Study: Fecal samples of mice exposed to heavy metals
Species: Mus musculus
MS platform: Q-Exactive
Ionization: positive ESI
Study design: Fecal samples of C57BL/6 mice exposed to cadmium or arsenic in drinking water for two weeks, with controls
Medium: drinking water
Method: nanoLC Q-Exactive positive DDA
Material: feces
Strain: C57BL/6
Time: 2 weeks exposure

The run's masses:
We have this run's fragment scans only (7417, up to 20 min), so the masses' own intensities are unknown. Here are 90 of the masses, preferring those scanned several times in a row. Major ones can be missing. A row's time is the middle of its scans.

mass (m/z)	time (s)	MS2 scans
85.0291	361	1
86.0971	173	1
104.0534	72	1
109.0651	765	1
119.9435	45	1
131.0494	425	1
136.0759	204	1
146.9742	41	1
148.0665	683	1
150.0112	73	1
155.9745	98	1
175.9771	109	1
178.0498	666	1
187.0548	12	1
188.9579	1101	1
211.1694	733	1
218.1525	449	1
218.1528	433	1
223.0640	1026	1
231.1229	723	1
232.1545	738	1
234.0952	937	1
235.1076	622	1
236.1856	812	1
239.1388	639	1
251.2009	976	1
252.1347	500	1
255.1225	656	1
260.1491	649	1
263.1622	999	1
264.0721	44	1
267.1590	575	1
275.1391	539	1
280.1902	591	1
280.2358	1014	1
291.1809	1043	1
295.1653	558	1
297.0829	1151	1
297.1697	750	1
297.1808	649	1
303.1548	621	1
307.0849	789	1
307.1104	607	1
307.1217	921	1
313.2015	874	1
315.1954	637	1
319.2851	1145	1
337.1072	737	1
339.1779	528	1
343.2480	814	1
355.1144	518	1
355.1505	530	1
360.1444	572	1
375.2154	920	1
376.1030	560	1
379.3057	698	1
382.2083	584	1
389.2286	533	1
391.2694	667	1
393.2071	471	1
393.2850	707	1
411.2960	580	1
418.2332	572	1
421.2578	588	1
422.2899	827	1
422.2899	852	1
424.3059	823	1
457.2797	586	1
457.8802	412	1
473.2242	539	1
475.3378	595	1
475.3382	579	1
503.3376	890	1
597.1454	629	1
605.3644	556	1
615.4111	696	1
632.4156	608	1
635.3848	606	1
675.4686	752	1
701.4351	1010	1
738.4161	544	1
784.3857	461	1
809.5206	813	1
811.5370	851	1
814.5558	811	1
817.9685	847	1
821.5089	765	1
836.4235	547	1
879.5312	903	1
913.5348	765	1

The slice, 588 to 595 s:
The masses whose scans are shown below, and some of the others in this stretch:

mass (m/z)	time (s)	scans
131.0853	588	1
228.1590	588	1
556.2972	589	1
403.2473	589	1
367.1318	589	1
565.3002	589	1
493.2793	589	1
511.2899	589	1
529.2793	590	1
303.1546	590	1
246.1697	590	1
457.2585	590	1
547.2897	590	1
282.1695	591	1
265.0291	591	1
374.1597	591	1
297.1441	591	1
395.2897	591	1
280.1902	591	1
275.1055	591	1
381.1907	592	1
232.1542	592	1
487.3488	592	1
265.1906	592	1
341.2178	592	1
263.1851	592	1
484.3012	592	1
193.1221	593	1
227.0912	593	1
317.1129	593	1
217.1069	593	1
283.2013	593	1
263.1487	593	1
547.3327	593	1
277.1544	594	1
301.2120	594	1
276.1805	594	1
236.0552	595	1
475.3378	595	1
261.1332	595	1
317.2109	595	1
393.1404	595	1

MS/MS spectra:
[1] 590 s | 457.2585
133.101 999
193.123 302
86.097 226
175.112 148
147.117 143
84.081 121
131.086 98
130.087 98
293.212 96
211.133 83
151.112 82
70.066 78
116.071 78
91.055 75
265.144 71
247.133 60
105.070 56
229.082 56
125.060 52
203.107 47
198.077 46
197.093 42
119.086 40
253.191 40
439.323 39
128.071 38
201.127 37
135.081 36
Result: Small ions: 133.101 C10H13+, 131.086 C10H11+, 116.071 C5H10NO2+, 105.070 C8H9+, 91.055 C7H7+, 86.097 C5H12N+, 84.081 C5H10N+, 70.066 C4H8N+.

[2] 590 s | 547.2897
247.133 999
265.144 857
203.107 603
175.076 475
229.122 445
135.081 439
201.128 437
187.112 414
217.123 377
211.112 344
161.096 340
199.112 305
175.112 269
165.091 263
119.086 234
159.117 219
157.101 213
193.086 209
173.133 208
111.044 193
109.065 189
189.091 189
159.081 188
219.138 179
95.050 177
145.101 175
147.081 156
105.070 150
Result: Candidate ion formulas, none certain: C30H43O9+ 0.31. Small ions: 173.133 C13H17+, 159.117 C12H15+, 157.101 C12H13+, 145.101 C11H13+, 119.086 C9H11+, 105.070 C8H9+.

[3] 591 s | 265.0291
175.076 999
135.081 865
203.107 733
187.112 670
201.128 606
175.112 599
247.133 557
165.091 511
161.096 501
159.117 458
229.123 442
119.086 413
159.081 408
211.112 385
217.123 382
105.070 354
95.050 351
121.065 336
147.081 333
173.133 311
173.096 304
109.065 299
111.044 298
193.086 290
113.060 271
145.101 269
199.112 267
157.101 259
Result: Not annotated.

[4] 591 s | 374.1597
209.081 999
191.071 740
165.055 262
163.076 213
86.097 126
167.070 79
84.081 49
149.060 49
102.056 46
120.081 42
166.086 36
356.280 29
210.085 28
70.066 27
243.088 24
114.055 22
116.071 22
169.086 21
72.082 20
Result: Ion formula probably C20H24NO6+. (p = 0.90).
Assigned peaks: m/z 84.081 C5H10N+ | m/z 86.097 C5H12N+ | m/z 102.056 C4H8NO2+ | m/z 120.081 C8H10N+ | m/z 149.060 C9H9O2+ | m/z 163.076 C10H11O2+ | m/z 165.055 C9H9O3+ | m/z 167.070 C9H11O3+ | m/z 191.071 C11H11O3+ (C9H13NO3 lost) | m/z 209.081 C11H13O4+ (C9H11NO2 lost)

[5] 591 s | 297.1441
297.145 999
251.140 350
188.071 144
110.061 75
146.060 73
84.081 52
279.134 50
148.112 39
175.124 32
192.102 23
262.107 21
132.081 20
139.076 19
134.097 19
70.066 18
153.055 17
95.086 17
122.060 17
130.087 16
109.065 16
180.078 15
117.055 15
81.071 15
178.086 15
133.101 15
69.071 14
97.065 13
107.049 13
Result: Ion C14H21N2O5+, likely [M+H]+ of C14H20N2O5; structure open. (p = 0.83).
Assigned peaks: m/z 69.071 C5H9+ | m/z 70.066 C4H8N+ | m/z 81.071 C6H9+ | m/z 84.081 C5H10N+ | m/z 95.086 C7H11+ | m/z 109.065 C7H9O+ (C7H12N2O4 lost) | m/z 110.061 C6H8NO+ (C8H13NO4 lost) | m/z 117.055 C5H9O3+ (C9H12N2O2 lost) | m/z 122.060 C7H8NO+ (C7H13NO4 lost) | m/z 130.087 C6H12NO2+ (C8H9NO3 lost) | m/z 132.081 C9H10N+ (C5H11NO5 lost) | m/z 133.101 C10H13+ (C4H8N2O5 lost) | m/z 134.097 C9H12N+ (C5H9NO5 lost) | m/z 139.076 C8H11O2+ (C6H10N2O3 lost) | m/z 146.060 C9H8NO+ (C5H13NO4 lost) | m/z 148.112 C10H14N+ (C4H7NO5 lost) | m/z 153.055 C8H9O3+ (C6H12N2O2 lost) | m/z 175.124 C11H15N2+ (C3H6O5 lost) | m/z 178.086 C10H12NO2+ (C4H9NO3 lost) | m/z 188.071 C11H10NO2+ | m/z 192.102 C11H14NO2+ (C3H7NO3 lost) | m/z 251.140 C13H19N2O3+ (CH2O2 lost) | m/z 279.134 C14H19N2O4+ (H2O lost) | m/z 297.145 C14H21N2O5+ precursor

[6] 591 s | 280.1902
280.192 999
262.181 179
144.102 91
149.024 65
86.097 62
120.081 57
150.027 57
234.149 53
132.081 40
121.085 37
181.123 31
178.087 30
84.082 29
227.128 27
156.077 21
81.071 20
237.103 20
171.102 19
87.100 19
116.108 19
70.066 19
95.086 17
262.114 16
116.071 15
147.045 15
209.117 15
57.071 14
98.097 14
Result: Ion formula probably C16H26NO3+. (p = 0.64).
Assigned peaks: m/z 57.071 C4H9+ | m/z 70.066 C4H8N+ | m/z 81.071 C6H9+ (C10H17NO3 lost) | m/z 84.082 C5H10N+ (C11H16O3 lost) | m/z 86.097 C5H12N+ (C11H14O3 lost) | m/z 95.086 C7H11+ (C9H15NO3 lost) | m/z 98.097 C6H12N+ (C10H14O3 lost) | m/z 116.071 C5H10NO2+ (C11H16O lost) | m/z 116.108 C6H14NO+ (C10H12O2 lost) | m/z 120.081 C8H10N+ (C8H16O3 lost) | m/z 132.081 C9H10N+ (C7H16O3 lost) | m/z 144.102 C7H14NO2+ (C9H12O lost) | m/z 147.045 C9H7O2+ | m/z 149.024 C8H5O3+ | m/z 171.102 C9H15O3+ (C7H11N lost) | m/z 178.087 C10H12NO2+ (C6H14O lost) | m/z 181.123 C11H17O2+ (C5H9NO lost) | m/z 209.117 C12H17O3+ (C4H9N lost) | m/z 234.149 C14H20NO2+ (C2H6O lost) | m/z 262.181 C16H24NO2+ (H2O lost) | m/z 280.192 C16H26NO3+ precursor

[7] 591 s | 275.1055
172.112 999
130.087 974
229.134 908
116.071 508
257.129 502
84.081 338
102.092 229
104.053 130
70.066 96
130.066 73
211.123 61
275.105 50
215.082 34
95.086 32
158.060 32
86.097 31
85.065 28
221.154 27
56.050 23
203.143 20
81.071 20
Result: Ion C11H19N2O4S+, likely [M+H]+ of C11H18N2O4S; structure open. Some main peaks are unassigned, so the spectrum may be mixed.

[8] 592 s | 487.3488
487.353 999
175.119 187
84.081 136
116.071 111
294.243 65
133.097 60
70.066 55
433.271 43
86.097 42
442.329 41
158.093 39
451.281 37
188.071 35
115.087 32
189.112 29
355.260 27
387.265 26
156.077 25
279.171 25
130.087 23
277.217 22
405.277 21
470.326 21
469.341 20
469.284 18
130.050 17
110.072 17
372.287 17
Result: Candidate ion formulas, none certain: C24H47N4O6+ 0.63. The first would be C24H46N4O6 as [M+H]+. Under C24H47N4O6+: fragments: 470.326 C24H44N3O6+, 469.341 C24H45N4O5+, 442.329 C23H44N3O5+, 405.277 C23H37N2O4+, 387.265 C23H35N2O3+, 372.287 C19H38N3O4+, 355.260 C19H35N2O4+, 294.243 C18H32NO2+, 277.217 C18H29O2+, 189.112 C9H17O4+, 188.071 C11H10NO2+, 175.119 C6H15N4O2+, 158.093 C6H12N3O2+, 156.077 C6H10N3O2+, 133.097 C5H13N2O2+, 130.087 C6H12NO2+, 130.050 C5H8NO3+, 116.071 C5H10NO2+, 115.087 C5H11N2O+, 110.072 C5H8N3+, 86.097 C5H12N+, 84.081 C5H10N+, 70.066 C4H8N+. Mass differences fit NH3 to 470.326, H2O to 469.341, CH3NO to 442.329.

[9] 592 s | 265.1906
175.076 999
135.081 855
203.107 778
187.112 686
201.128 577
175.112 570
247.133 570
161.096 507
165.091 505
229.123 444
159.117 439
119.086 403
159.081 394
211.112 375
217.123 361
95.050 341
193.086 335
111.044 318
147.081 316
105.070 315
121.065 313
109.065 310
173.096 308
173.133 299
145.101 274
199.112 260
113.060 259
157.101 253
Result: Candidate ion formulas, none certain: C15H25N2O2+ 0.16. Small ions: 173.133 C13H17+, 159.117 C12H15+, 145.101 C11H13+, 119.086 C9H11+, 105.070 C8H9+.

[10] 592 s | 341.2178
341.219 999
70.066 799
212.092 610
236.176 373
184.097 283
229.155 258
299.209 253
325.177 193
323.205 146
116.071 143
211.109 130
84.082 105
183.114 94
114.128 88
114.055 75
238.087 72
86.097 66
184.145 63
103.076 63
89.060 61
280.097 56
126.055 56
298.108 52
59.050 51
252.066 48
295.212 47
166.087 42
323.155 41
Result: Ion C16H29N4O4+, likely [M+H]+ of C16H28N4O4; structure open. (p = 0.81). Likely class: Carboxylic acids and derivatives. A better scan would help confirm this.
Assigned peaks: m/z 59.050 C3H7O+ | m/z 70.066 C4H8N+ | m/z 84.082 C5H10N+ | m/z 86.097 C5H12N+ | m/z 103.076 C5H11O2+ | m/z 114.055 C5H8NO2+ | m/z 114.128 C7H16N+ | m/z 116.071 C5H10NO2+ | m/z 126.055 C6H8NO2+ | m/z 166.087 C9H12NO2+ (C7H17N3O2 lost) | m/z 183.114 C9H15N2O2+ (C7H14N2O2 lost) | m/z 184.097 C9H14NO3+ (C7H15N3O lost) | m/z 184.145 C9H18N3O+ (C7H11NO3 lost) | m/z 211.109 C10H15N2O3+ (C6H14N2O lost) | m/z 212.092 C10H14NO4+ (C6H15N3 lost) | m/z 229.155 C11H21N2O3+ (C5H8N2O lost) | m/z 236.176 C13H22N3O+ (C3H7NO3 lost) | m/z 295.212 C15H27N4O2+ (CH2O2 lost) | m/z 299.209 C14H27N4O3+ (C2H2O lost) | m/z 341.219 C16H29N4O4+ precursor

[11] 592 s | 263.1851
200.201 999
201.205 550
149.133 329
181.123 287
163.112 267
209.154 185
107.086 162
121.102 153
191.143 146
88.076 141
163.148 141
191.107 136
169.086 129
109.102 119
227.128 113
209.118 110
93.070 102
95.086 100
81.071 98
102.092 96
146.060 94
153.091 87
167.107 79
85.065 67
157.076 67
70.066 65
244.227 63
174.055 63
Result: Ion C13H27O5+, likely [M+H]+ of C13H26O5; structure open.

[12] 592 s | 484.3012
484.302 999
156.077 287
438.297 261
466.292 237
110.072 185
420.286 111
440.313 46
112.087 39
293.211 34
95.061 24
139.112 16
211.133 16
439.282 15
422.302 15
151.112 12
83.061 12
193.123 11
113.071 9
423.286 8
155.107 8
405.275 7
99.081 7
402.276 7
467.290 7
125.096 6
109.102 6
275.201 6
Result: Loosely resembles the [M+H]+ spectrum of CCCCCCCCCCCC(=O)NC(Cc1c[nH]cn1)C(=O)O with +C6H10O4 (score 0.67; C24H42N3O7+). Candidate ion formulas, none certain: C24H42N3O7+ 0.61. The first would be C24H41N3O7 as [M+H]+. Under C24H42N3O7+: peaks explained: 466.292 C24H40N3O6+, 440.313 C23H42N3O5+, 439.282 C23H39N2O6+, 438.297 C23H40N3O5+, 422.302 C23H40N3O4+, 420.286 C23H38N3O4+, 293.211 C18H29O3+, 211.133 C12H19O3+, 156.077 C6H10N3O2+, 151.112 C10H15O+, 139.112 C9H15O+, 112.087 C5H10N3+, 110.072 C5H8N3+, 95.061 C5H7N2+, 83.061 C4H7N2+. Mass differences fit H2O to 466.292, CO2 to 440.313, CH2O2 to 438.297, CH2O2 + H2O to 420.286.

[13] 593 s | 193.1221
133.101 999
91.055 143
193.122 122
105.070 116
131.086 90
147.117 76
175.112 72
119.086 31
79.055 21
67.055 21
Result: The ion is C12H17O2+. (p = 1.00).
Assigned peaks: m/z 91.055 C7H7+ (C5H10O2 lost) | m/z 105.070 C8H9+ (C4H8O2 lost) | m/z 131.086 C10H11+ (C2H6O2 lost) | m/z 133.101 C10H13+ (C2H4O2 lost) | m/z 147.117 C11H15+ (CH2O2 lost) | m/z 175.112 C12H15O+ (H2O lost) | m/z 193.122 C12H17O2+ precursor

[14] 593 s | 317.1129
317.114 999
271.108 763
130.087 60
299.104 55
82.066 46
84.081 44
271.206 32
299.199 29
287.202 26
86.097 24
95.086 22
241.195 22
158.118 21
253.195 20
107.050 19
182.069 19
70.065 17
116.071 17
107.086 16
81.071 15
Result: Ion formula probably C14H18N2NaO5+. This spectrum alone may not be enough to confirm it. (p = 0.54).
Possible structures for C14H18N2O5 [M+Na]+ (probability): Glutamylphenylalanine, NC(CCC(=O)NC(Cc1ccccc1)C(=O)O)C(=O)O (0.29) | none of these (0.71)
Assigned peaks: m/z 82.066 C5H8N+ | m/z 84.081 C5H10N+ | m/z 130.087 C6H12NO2+ (C8H6NNaO3 lost) | m/z 271.108 C13H16N2NaO3+ (CH2O2 lost) | m/z 317.114 C14H18N2NaO5+ precursor

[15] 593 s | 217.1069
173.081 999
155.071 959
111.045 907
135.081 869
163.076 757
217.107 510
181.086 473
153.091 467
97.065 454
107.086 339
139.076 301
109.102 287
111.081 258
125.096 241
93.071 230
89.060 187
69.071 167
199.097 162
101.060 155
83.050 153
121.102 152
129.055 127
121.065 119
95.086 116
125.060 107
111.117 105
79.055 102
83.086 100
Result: The ion is C10H17O5+. (p = 0.97).
Assigned peaks: m/z 69.071 C5H9+ (C5H8O5 lost) | m/z 79.055 C6H7+ (C4H10O5 lost) | m/z 83.050 C5H7O+ (C5H10O4 lost) | m/z 83.086 C6H11+ (C4H6O5 lost) | m/z 89.060 C4H9O2+ (C6H8O3 lost) | m/z 93.071 C7H9+ (C3H8O5 lost) | m/z 95.086 C7H11+ (C3H6O5 lost) | m/z 97.065 C6H9O+ (C4H8O4 lost) | m/z 101.060 C5H9O2+ (C5H8O3 lost) | m/z 107.086 C8H11+ (C2H6O5 lost) | m/z 109.102 C8H13+ (C2H4O5 lost) | m/z 111.045 C6H7O2+ (C4H10O3 lost) | m/z 111.081 C7H11O+ (C3H6O4 lost) | m/z 111.117 C8H15+ (C2H2O5 lost) | m/z 121.065 C8H9O+ | m/z 121.102 C9H13+ (CH4O5 lost) | m/z 125.060 C7H9O2+ (C3H8O3 lost) | m/z 125.096 C8H13O+ (C2H4O4 lost) | m/z 129.055 C6H9O3+ (C4H8O2 lost) | m/z 135.081 C9H11O+ | m/z 139.076 C8H11O2+ (C2H6O3 lost) | m/z 153.091 C9H13O2+ (CH2O2 + H2O lost) | m/z 155.071 C8H11O3+ (C2H6O2 lost) | m/z 163.076 C10H11O2+ (3 H2O lost) | m/z 173.081 C8H13O4+ (C2H4O lost) | m/z 181.086 C10H13O3+ (2 H2O lost) | m/z 199.097 C10H15O4+ (H2O lost) | m/z 217.107 C10H17O5+ precursor

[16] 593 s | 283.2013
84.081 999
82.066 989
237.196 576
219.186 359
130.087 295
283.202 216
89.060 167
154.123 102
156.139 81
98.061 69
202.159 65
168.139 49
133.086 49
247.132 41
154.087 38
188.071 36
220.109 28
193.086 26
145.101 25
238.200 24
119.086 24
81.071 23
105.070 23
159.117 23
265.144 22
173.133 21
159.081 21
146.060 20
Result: The ion is C15H27N2O3+. (p = 0.96).
Assigned peaks: m/z 82.066 C5H8N+ | m/z 84.081 C5H10N+ (C10H17NO3 lost) | m/z 98.061 C5H8NO+ (C10H19NO2 lost) | m/z 130.087 C6H12NO2+ (C9H15NO lost) | m/z 154.123 C9H16NO+ (C6H11NO2 lost) | m/z 156.139 C9H18NO+ (C6H9NO2 lost) | m/z 168.139 C10H18NO+ (C5H9NO2 lost) | m/z 202.159 C14H20N+ | m/z 219.186 C14H23N2+ (CH2O2 + H2O lost) | m/z 237.196 C14H25N2O+ (CH2O2 lost) | m/z 283.202 C15H27N2O3+ precursor

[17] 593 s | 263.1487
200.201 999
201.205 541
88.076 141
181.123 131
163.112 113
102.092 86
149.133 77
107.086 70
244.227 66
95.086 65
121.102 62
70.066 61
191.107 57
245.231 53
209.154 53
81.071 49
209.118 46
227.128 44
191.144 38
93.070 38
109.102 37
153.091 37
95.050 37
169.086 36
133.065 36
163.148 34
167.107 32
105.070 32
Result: Small ions: 149.133 C11H17+, 121.102 C9H13+, 107.086 C8H11+, 95.086 C7H11+, 88.076 C4H10NO+, 70.066 C4H8N+.

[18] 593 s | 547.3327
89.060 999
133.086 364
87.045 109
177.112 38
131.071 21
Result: Likely dodecaethylene glycol, OCCOCCOCCOCCOCCOCCOCCOCCOCCOCCOCCOCCO (C24H50O13, [M+H]+). (p = 0.84).
Possible structures for C24H50O13 [M+H]+ (probability): dodecaethylene glycol, OCCOCCOCCOCCOCCOCCOCCOCCOCCOCCOCCOCCO (0.84) | none of these (0.16)
Assigned peaks: m/z 87.045 C4H7O2+ | m/z 89.060 C4H9O2+ | m/z 133.086 C6H13O3+

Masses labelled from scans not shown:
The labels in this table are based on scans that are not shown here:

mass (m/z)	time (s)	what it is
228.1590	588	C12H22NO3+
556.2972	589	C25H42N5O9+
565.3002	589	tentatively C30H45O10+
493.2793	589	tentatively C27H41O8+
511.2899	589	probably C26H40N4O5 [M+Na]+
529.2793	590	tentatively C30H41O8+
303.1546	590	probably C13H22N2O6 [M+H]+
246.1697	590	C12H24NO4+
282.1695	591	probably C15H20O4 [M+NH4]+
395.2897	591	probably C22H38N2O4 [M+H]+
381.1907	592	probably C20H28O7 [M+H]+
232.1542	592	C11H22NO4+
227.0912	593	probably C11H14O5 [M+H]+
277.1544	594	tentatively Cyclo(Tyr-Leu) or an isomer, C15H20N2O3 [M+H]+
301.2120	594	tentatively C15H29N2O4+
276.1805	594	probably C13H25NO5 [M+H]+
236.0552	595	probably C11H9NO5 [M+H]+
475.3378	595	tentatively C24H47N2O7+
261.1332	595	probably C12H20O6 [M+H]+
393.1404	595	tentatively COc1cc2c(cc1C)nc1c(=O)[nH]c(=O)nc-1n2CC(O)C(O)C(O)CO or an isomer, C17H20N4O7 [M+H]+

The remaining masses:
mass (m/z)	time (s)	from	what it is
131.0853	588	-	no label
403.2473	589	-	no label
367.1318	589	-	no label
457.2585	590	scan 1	no label
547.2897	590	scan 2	no label
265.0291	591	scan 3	no label
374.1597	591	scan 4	tentatively C20H24NO6+
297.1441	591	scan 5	probably C14H20N2O5 [M+H]+
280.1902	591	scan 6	tentatively C16H26NO3+
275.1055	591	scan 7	probably C11H18N2O4S [M+H]+ (the spectrum may be mixed)
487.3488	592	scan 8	no label
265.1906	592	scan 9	no label
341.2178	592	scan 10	probably C16H28N4O4 [M+H]+
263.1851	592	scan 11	probably C13H26O5 [M+H]+
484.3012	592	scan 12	no label
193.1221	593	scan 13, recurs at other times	C12H17O2+ (perhaps background, or a peak's tail)
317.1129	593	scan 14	tentatively C14H18N2NaO5+
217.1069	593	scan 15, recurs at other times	C10H17O5+ (perhaps background, or a peak's tail)
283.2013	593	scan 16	C15H27N2O3+
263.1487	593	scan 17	no label
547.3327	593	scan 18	likely dodecaethylene glycol, C24H50O13 [M+H]+, usually a lab contaminant
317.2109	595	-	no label